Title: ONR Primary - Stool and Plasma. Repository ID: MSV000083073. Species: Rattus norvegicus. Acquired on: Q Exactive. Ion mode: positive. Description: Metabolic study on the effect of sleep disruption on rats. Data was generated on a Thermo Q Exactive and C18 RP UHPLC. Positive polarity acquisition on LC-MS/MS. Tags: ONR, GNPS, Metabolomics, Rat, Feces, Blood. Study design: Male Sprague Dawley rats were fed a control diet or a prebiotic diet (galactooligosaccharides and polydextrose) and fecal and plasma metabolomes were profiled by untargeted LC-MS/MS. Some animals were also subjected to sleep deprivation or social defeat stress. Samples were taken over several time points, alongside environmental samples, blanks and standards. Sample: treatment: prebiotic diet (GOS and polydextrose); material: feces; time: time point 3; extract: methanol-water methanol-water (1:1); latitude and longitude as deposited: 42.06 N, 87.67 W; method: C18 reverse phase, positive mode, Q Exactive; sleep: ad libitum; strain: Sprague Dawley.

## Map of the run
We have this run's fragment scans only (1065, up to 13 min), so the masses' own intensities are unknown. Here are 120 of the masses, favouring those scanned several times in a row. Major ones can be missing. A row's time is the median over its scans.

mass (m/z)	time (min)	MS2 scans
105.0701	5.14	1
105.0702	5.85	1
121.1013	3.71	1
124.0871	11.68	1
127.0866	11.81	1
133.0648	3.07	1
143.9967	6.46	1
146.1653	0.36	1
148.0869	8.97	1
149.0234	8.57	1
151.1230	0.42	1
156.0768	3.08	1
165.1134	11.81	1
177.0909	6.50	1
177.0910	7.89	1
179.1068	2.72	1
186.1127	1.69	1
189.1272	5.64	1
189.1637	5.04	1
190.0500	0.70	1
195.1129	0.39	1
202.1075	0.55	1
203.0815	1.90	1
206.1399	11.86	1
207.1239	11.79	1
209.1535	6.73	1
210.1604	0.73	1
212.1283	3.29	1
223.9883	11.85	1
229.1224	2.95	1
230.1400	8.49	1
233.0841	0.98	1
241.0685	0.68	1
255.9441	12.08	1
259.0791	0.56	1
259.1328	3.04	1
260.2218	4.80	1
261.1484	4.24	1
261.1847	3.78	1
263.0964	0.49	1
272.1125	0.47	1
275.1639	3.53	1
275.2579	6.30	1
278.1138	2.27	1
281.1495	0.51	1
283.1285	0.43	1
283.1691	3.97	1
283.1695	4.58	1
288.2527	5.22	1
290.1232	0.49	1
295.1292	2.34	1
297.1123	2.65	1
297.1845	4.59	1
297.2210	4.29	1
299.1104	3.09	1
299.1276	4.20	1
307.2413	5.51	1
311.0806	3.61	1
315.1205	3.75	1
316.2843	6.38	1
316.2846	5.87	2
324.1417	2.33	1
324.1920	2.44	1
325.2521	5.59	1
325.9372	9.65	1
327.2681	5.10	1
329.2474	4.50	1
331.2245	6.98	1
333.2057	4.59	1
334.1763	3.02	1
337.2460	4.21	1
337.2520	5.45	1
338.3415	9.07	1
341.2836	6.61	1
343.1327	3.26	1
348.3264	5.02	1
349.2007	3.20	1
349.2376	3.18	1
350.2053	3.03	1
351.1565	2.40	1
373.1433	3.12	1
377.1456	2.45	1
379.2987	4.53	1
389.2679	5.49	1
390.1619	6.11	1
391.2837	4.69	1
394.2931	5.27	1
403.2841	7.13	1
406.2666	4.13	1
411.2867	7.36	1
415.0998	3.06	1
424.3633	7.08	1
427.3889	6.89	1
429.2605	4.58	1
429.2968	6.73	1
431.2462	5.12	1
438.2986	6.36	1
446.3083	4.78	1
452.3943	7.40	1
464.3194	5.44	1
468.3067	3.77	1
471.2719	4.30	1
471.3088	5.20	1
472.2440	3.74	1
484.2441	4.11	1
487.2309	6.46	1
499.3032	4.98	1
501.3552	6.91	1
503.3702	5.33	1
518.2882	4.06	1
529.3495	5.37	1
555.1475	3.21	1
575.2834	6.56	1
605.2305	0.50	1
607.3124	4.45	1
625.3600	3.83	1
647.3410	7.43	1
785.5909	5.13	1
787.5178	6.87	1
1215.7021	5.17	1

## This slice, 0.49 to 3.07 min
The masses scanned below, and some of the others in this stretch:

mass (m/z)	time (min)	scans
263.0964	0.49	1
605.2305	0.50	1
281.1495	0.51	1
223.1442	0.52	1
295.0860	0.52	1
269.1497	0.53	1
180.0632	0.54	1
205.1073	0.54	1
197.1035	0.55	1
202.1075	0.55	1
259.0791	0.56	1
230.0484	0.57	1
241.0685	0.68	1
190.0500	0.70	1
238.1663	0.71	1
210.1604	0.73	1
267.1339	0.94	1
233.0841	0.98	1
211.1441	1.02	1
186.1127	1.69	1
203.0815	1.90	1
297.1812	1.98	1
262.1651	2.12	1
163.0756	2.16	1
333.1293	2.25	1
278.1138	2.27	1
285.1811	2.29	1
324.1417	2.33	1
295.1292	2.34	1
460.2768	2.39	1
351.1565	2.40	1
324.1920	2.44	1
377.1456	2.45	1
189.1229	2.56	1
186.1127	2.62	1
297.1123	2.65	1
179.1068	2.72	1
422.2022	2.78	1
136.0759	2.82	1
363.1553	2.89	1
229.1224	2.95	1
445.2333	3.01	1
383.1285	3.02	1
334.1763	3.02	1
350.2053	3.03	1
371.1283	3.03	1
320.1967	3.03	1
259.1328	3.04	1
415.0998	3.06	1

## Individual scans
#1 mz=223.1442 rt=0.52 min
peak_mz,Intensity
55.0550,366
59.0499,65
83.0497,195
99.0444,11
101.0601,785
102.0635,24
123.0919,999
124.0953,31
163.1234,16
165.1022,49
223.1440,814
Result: Tentative composition C12H19N2O2+. Confidence 0.84.
Peaks:
  m/z 55.0550 C4H7+ loss of C8H12N2O2
  m/z 59.0499 C3H7O+ loss of C9H12N2O
  m/z 83.0497 C5H7O+ loss of C7H12N2O
  m/z 101.0601 C5H9O2+ loss of C7H10N2
  m/z 123.0919 C7H11N2+ loss of C5H8O2
  m/z 165.1022 C9H13N2O+ loss of C3H6O
  m/z 223.1440 C12H19N2O2+ (precursor)

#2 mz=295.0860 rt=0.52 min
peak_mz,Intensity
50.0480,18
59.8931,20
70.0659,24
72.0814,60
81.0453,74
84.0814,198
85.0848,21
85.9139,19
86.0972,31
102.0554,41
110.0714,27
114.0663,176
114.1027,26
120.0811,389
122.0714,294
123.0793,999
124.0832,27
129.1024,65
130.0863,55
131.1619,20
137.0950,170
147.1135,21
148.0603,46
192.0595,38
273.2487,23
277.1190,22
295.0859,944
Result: Ion C12H15N4O3S+, likely [M+H]+ of C12H14N4O3S; structure open. Confidence 0.71.
Chance of each structure for C12H14N4O3S [M+H]+:
  0.13 Cc1ncc(Cn2c(C)c(CC(=O)O)sc2=O)c(N)n1 (in silico)
  0.87 something else
Peaks:
  m/z 72.0814 C4H10N+
  m/z 81.0453 C4H5N2+
  m/z 84.0814 C5H10N+
  m/z 102.0554 C4H8NO2+ loss of C8H7N3OS
  m/z 114.0663 C4H8N3O+ loss of C8H7NO2S
  m/z 120.0811 C8H10N+ loss of C4H5N3O3S
  m/z 122.0714 C6H8N3+ loss of C6H7NO3S
  m/z 123.0793 C6H9N3+•
  m/z 130.0863 C6H12NO2+ loss of C6H3N3OS
  m/z 137.0950 C7H11N3+•
  m/z 295.0859 C12H15N4O3S+ (precursor)

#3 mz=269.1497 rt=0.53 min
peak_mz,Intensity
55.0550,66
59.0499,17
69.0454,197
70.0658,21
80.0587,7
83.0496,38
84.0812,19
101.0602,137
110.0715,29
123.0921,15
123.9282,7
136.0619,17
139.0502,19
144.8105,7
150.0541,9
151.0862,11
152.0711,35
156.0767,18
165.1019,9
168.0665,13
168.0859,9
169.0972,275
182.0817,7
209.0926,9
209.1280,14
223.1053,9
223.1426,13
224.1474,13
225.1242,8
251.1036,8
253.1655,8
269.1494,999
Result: Tentative composition C13H21N2O4+. Another ion of the same compound would help confirm this. Confidence 0.81.
Peaks:
  m/z 55.0550 C4H7+
  m/z 59.0499 C3H7O+
  m/z 69.0454 C3H5N2+
  m/z 70.0658 C4H8N+ loss of C9H13NO4
  m/z 83.0496 C5H7O+ loss of C8H14N2O3
  m/z 84.0812 C5H10N+ loss of C8H11NO4
  m/z 101.0602 C5H9O2+ loss of C8H12N2O2
  m/z 123.0921 C7H11N2+ loss of C6H10O4
  m/z 139.0502 C6H7N2O2+ loss of C7H14O2
  m/z 151.0862 C8H11N2O+ loss of C5H10O3
  m/z 152.0711 C8H10NO2+ loss of C5H11NO2
  m/z 168.0665 C8H10NO3+ loss of C5H11NO
  m/z 169.0972 C8H13N2O2+ loss of C5H8O2
  m/z 209.1280 C11H17N2O2+ loss of C2H4O2
  m/z 269.1494 C13H21N2O4+ (precursor)

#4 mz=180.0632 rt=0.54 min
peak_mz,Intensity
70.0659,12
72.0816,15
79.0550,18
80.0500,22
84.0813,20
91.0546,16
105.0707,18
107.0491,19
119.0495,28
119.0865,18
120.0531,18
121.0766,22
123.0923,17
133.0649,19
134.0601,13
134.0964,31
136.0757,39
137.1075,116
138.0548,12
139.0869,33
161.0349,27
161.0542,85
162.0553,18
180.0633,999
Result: The ion is C7H11NNaO3+. Another ion of the same compound would help confirm this.

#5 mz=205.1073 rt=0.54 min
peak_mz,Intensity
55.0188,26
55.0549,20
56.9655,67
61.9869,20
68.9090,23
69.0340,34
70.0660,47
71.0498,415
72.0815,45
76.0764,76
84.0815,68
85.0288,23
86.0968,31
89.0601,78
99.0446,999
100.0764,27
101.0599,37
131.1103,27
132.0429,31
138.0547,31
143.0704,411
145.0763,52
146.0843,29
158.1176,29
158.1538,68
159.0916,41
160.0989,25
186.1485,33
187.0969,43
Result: Tentatively 2-(2-hydroxyethoxy)ethyl 4-oxopentanoate, CC(=O)CCC(=O)OCCOCCO (C9H16O5, [M+H]+). Confidence 0.63.
Chance of each structure for C9H16O5 [M+H]+:
  0.63 2-(2-hydroxyethoxy)ethyl 4-oxopentanoate, CC(=O)CCC(=O)OCCOCCO
  0.37 something else
Peaks:
  m/z 71.0498 C4H7O+ loss of C5H10O4
  m/z 89.0601 C4H9O2+ loss of C5H8O3
  m/z 99.0446 C5H7O2+ loss of C4H10O3
  m/z 143.0704 C7H11O3+ loss of C2H6O2
  m/z 187.0969 C9H15O4+ loss of H2O

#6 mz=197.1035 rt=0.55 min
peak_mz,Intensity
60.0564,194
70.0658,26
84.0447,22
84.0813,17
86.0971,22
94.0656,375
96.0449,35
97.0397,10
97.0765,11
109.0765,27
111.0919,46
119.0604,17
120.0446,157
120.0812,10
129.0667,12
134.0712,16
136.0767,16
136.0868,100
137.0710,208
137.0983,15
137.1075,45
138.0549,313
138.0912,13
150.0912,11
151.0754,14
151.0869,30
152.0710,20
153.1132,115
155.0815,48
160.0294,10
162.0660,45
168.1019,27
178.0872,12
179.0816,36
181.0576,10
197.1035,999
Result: Tentative composition C8H13N4O2+. Confidence 0.75.
Peaks:
  m/z 70.0658 C4H8N+ loss of C4H5N3O2
  m/z 84.0447 C4H6NO+ loss of C4H7N3O
  m/z 84.0813 C5H10N+ loss of C3H3N3O2
  m/z 86.0971 C5H12N+ loss of C3HN3O2
  m/z 94.0656 C6H8N+ loss of C2H5N3O2
  m/z 96.0449 C5H6NO+ loss of C3H7N3O
  m/z 109.0765 C6H9N2+ loss of C2H4N2O2
  m/z 111.0919 C6H11N2+ loss of C2H2N2O2
  m/z 119.0604 C7H7N2+ loss of CH6N2O2
  m/z 120.0446 C7H6NO+ loss of CH7N3O
  m/z 134.0712 C7H8N3+ loss of CH5NO2
  m/z 136.0868 C7H10N3+ loss of CH3NO2
  m/z 137.0710 C7H9N2O+ loss of CH4N2O
  m/z 138.0549 C7H8NO2+ loss of CH5N3
  m/z 153.1132 C7H13N4+ loss of CO2
  m/z 155.0815 C7H11N2O2+ loss of CH2N2
  m/z 162.0660 C8H8N3O+ loss of H2O + NH3
  m/z 197.1035 C8H13N4O2+ (precursor)

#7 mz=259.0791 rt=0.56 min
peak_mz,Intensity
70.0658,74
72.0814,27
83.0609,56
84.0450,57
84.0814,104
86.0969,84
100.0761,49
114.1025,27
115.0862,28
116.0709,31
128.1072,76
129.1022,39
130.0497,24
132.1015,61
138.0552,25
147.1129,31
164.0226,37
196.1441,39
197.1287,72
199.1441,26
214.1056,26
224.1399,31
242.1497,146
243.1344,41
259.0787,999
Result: Fragments with one fitting formula: 138.0552 C7H8NO2+, 130.0497 C5H8NO3+, 116.0709 C5H10NO2+, 100.0761 C5H10NO+, 84.0814 C5H10N+, 84.0450 C4H6NO+, 83.0609 C4H7N2+, 72.0814 C4H10N+, 70.0658 C4H8N+.

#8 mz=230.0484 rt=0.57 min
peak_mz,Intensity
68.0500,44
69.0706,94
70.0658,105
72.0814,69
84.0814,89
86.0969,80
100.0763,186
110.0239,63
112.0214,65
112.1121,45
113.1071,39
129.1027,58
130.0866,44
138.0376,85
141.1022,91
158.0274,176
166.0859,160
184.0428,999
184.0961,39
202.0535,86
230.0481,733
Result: Ion C9H12NO4S+, likely [M+H]+ of C9H11NO4S; structure open. This scan alone may not settle the call. Confidence 0.72.
Chance of each structure for C9H11NO4S [M+H]+:
  0.06 CC1=C(C)C(=O)N(C(CS)C(=O)O)C1=O (in silico)
  0.04 CC1=C(O)C(=O)C2(C)SCC(C(=O)O)N12
  0.90 something else
Peaks:
  m/z 68.0500 C4H6N+ loss of C5H6O4S
  m/z 69.0706 C5H9+ loss of C4H3NO4S
  m/z 70.0658 C4H8N+ loss of C5H4O4S
  m/z 84.0814 C5H10N+ loss of C4H2O4S
  m/z 100.0763 C5H10NO+ loss of C4H2O3S
  m/z 110.0239 C5H4NO2+ loss of C4H8O2S
  m/z 112.0214 C5H6NS+ loss of C4H6O4
  m/z 130.0866 C6H12NO2+ loss of C3O2S
  m/z 138.0376 C7H8NS+ loss of C2H4O4
  m/z 158.0274 C6H8NO2S+ loss of C3H4O2
  m/z 166.0859 C9H12NO2+ loss of O2S
  m/z 184.0428 C8H10NO2S+ loss of CH2O2
  m/z 202.0535 C8H12NO3S+ loss of CO
  m/z 230.0481 C9H12NO4S+ (precursor)

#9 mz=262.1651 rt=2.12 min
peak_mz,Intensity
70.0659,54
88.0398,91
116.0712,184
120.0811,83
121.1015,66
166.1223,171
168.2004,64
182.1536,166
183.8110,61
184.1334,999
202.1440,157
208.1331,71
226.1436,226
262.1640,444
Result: Ion C12H24NO5+, likely [M+H]+ of C12H23NO5; structure open. Confidence 0.98.
Peaks:
  m/z 70.0659 C4H8N+ loss of C8H16O5
  m/z 88.0398 C3H6NO2+ loss of C9H18O3
  m/z 116.0712 C5H10NO2+ loss of C7H14O3
  m/z 120.0811 C8H10N+
  m/z 121.1015 C9H13+
  m/z 166.1223 C10H16NO+
  m/z 182.1536 C11H20NO+ loss of CH4O4
  m/z 184.1334 C10H18NO2+ loss of C2H6O3
  m/z 202.1440 C10H20NO3+ loss of C2H4O2
  m/z 208.1331 C12H18NO2+ loss of 3 H2O
  m/z 226.1436 C12H20NO3+ loss of 2 H2O
  m/z 262.1640 C12H24NO5+ (precursor)

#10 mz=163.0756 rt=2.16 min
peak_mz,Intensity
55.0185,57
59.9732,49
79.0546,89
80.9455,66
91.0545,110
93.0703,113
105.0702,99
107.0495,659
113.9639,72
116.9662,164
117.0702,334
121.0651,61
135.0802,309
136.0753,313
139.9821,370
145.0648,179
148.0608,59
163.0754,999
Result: The ion is C10H11O2+. Confidence 0.93.
Peaks:
  m/z 55.0185 C3H3O+ loss of C7H8O
  m/z 79.0546 C6H7+ loss of C4H4O2
  m/z 91.0545 C7H7+ loss of C3H4O2
  m/z 93.0703 C7H9+ loss of C3H2O2
  m/z 105.0702 C8H9+ loss of C2H2O2
  m/z 107.0495 C7H7O+ loss of C3H4O
  m/z 117.0702 C9H9+ loss of CH2O2
  m/z 121.0651 C8H9O+ loss of C2H2O
  m/z 135.0802 C9H11O+ loss of CO
  m/z 145.0648 C10H9O+ loss of H2O
  m/z 163.0754 C10H11O2+ (precursor)

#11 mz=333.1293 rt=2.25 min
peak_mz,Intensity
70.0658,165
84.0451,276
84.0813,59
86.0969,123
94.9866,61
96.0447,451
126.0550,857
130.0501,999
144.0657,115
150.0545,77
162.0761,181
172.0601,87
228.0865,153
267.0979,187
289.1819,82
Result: Tentative composition C13H21N2O8+. Confidence 0.76.
Peaks:
  m/z 70.0658 C4H8N+
  m/z 84.0451 C4H6NO+
  m/z 84.0813 C5H10N+
  m/z 86.0969 C5H12N+
  m/z 96.0447 C5H6NO+
  m/z 126.0550 C6H8NO2+
  m/z 130.0501 C5H8NO3+
  m/z 144.0657 C6H10NO3+ loss of C7H11NO5
  m/z 150.0545 C8H8NO2+ loss of C5H13NO6
  m/z 162.0761 C6H12NO4+ loss of C7H9NO4
  m/z 172.0601 C7H10NO4+ loss of C6H11NO4
  m/z 228.0865 C10H14NO5+ loss of C3H7NO3
  m/z 267.0979 C12H15N2O5+

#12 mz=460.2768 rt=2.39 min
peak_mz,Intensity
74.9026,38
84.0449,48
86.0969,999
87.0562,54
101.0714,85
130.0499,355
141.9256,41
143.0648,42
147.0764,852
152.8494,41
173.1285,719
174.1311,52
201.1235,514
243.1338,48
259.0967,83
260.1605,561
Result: Ion C20H38N5O7+, likely [M+H]+ of C20H37N5O7; structure open. Confidence 1.00.
Peaks:
  m/z 84.0449 C4H6NO+
  m/z 86.0969 C5H12N+
  m/z 87.0562 C3H7N2O+
  m/z 101.0714 C4H9N2O+
  m/z 130.0499 C5H8NO3+
  m/z 147.0764 C5H11N2O3+
  m/z 173.1285 C8H17N2O2+
  m/z 201.1235 C9H17N2O3+
  m/z 243.1338 C11H19N2O4+
  m/z 260.1605 C11H22N3O4+

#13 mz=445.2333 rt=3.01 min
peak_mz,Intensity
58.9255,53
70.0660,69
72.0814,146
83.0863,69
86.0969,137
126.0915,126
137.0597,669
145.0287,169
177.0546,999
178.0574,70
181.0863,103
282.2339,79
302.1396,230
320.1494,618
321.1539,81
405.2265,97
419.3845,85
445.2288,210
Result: Candidate ion formulas, none certain: C24H33N2O6+, score 0.69. If right, neutral C24H32N2O6, [M+H]+. Under C24H33N2O6+: assigned ions: 405.2265 C23H33O6+, 320.1494 C17H22NO5+, 302.1396 C17H20NO4+, 181.0863 C10H13O3+, 177.0546 C10H9O3+, 145.0287 C9H5O2+, 137.0597 C8H9O2+, 126.0915 C7H12NO+, 86.0969 C5H12N+, 83.0863 C6H11+, 72.0814 C4H10N+, 70.0660 C4H8N+.

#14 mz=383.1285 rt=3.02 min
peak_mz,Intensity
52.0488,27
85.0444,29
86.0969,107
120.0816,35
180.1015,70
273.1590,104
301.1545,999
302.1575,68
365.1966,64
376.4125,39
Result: Fragments with one fitting formula: 86.0969 C5H12N+.

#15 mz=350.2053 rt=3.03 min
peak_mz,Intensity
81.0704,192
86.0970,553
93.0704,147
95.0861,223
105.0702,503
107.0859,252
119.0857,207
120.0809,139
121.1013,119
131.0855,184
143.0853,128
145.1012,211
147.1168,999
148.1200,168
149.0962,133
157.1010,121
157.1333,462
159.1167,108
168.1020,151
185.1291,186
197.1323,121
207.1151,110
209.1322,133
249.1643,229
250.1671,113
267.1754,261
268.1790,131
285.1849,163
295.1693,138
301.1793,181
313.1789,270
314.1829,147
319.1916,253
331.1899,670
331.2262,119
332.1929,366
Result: Fragments with one fitting formula: 157.1010 C12H13+, 149.0962 C10H13O+, 147.1168 C11H15+, 145.1012 C11H13+, 143.0853 C11H11+, 131.0855 C10H11+, 121.1013 C9H13+, 120.0809 C8H10N+, 119.0857 C9H11+, 107.0859 C8H11+, 105.0702 C8H9+, 95.0861 C7H11+, 93.0704 C7H9+, 86.0970 C5H12N+, 81.0704 C6H9+.

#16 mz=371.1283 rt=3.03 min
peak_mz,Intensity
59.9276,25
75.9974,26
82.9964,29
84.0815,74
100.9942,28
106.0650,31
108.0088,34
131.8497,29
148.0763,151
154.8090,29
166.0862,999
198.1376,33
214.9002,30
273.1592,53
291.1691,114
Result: Fragments with one fitting formula: 84.0815 C5H10N+. Candidate ion formulas, none certain: C18H25Cl2N2O2+, score 0.13.

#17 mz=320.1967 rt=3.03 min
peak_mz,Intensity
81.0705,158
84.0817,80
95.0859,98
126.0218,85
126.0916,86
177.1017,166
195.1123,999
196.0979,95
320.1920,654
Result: Candidate ion formulas, none certain: C17H26N3O3+, score 0.85. If right, neutral C17H25N3O3, [M+H]+. Under C17H26N3O3+: fragments: 196.0979 C10H14NO3+, 195.1123 C10H15N2O2+, 177.1017 C10H13N2O+, 126.0916 C7H12NO+, 95.0859 C7H11+, 84.0817 C5H10N+, 81.0705 C6H9+.

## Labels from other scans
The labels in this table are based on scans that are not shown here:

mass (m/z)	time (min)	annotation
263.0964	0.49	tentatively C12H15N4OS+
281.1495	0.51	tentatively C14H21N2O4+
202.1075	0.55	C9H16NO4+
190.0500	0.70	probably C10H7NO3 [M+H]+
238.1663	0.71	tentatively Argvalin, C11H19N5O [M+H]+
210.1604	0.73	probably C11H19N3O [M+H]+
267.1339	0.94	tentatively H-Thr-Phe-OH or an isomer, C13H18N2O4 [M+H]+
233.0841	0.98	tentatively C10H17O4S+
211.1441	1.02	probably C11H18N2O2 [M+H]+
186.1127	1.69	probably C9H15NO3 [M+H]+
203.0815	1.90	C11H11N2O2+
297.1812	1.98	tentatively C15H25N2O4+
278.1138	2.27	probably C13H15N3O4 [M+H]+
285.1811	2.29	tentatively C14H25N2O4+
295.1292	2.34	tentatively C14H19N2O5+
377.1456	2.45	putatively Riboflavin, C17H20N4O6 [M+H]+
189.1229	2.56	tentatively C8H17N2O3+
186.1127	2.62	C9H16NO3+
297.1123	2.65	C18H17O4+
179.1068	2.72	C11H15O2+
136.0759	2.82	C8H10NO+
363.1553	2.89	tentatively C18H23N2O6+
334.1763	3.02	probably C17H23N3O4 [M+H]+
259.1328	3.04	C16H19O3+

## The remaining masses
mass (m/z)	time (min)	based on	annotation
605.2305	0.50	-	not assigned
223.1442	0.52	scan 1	tentatively C12H19N2O2+
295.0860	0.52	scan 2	probably C12H14N4O3S [M+H]+
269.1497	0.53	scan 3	tentatively C13H21N2O4+
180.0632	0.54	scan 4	probably C7H11NNaO3+
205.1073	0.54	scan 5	tentatively 2-(2-hydroxyethoxy)ethyl 4-oxopentanoate, C9H16O5 [M+H]+, usually a lab contaminant
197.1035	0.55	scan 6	tentatively C8H13N4O2+
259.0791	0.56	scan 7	not assigned
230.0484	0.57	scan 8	probably C9H11NO4S [M+H]+
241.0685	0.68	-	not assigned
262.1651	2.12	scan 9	probably C12H23NO5 [M+H]+
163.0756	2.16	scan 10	C10H11O2+
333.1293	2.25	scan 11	tentatively C13H21N2O8+
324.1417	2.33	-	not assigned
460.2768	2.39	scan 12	probably C20H37N5O7 [M+H]+
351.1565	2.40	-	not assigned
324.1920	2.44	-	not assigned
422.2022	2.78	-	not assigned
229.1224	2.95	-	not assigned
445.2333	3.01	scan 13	not assigned
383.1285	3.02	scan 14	not assigned
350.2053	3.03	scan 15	not assigned
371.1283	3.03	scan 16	not assigned
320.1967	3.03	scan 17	not assigned
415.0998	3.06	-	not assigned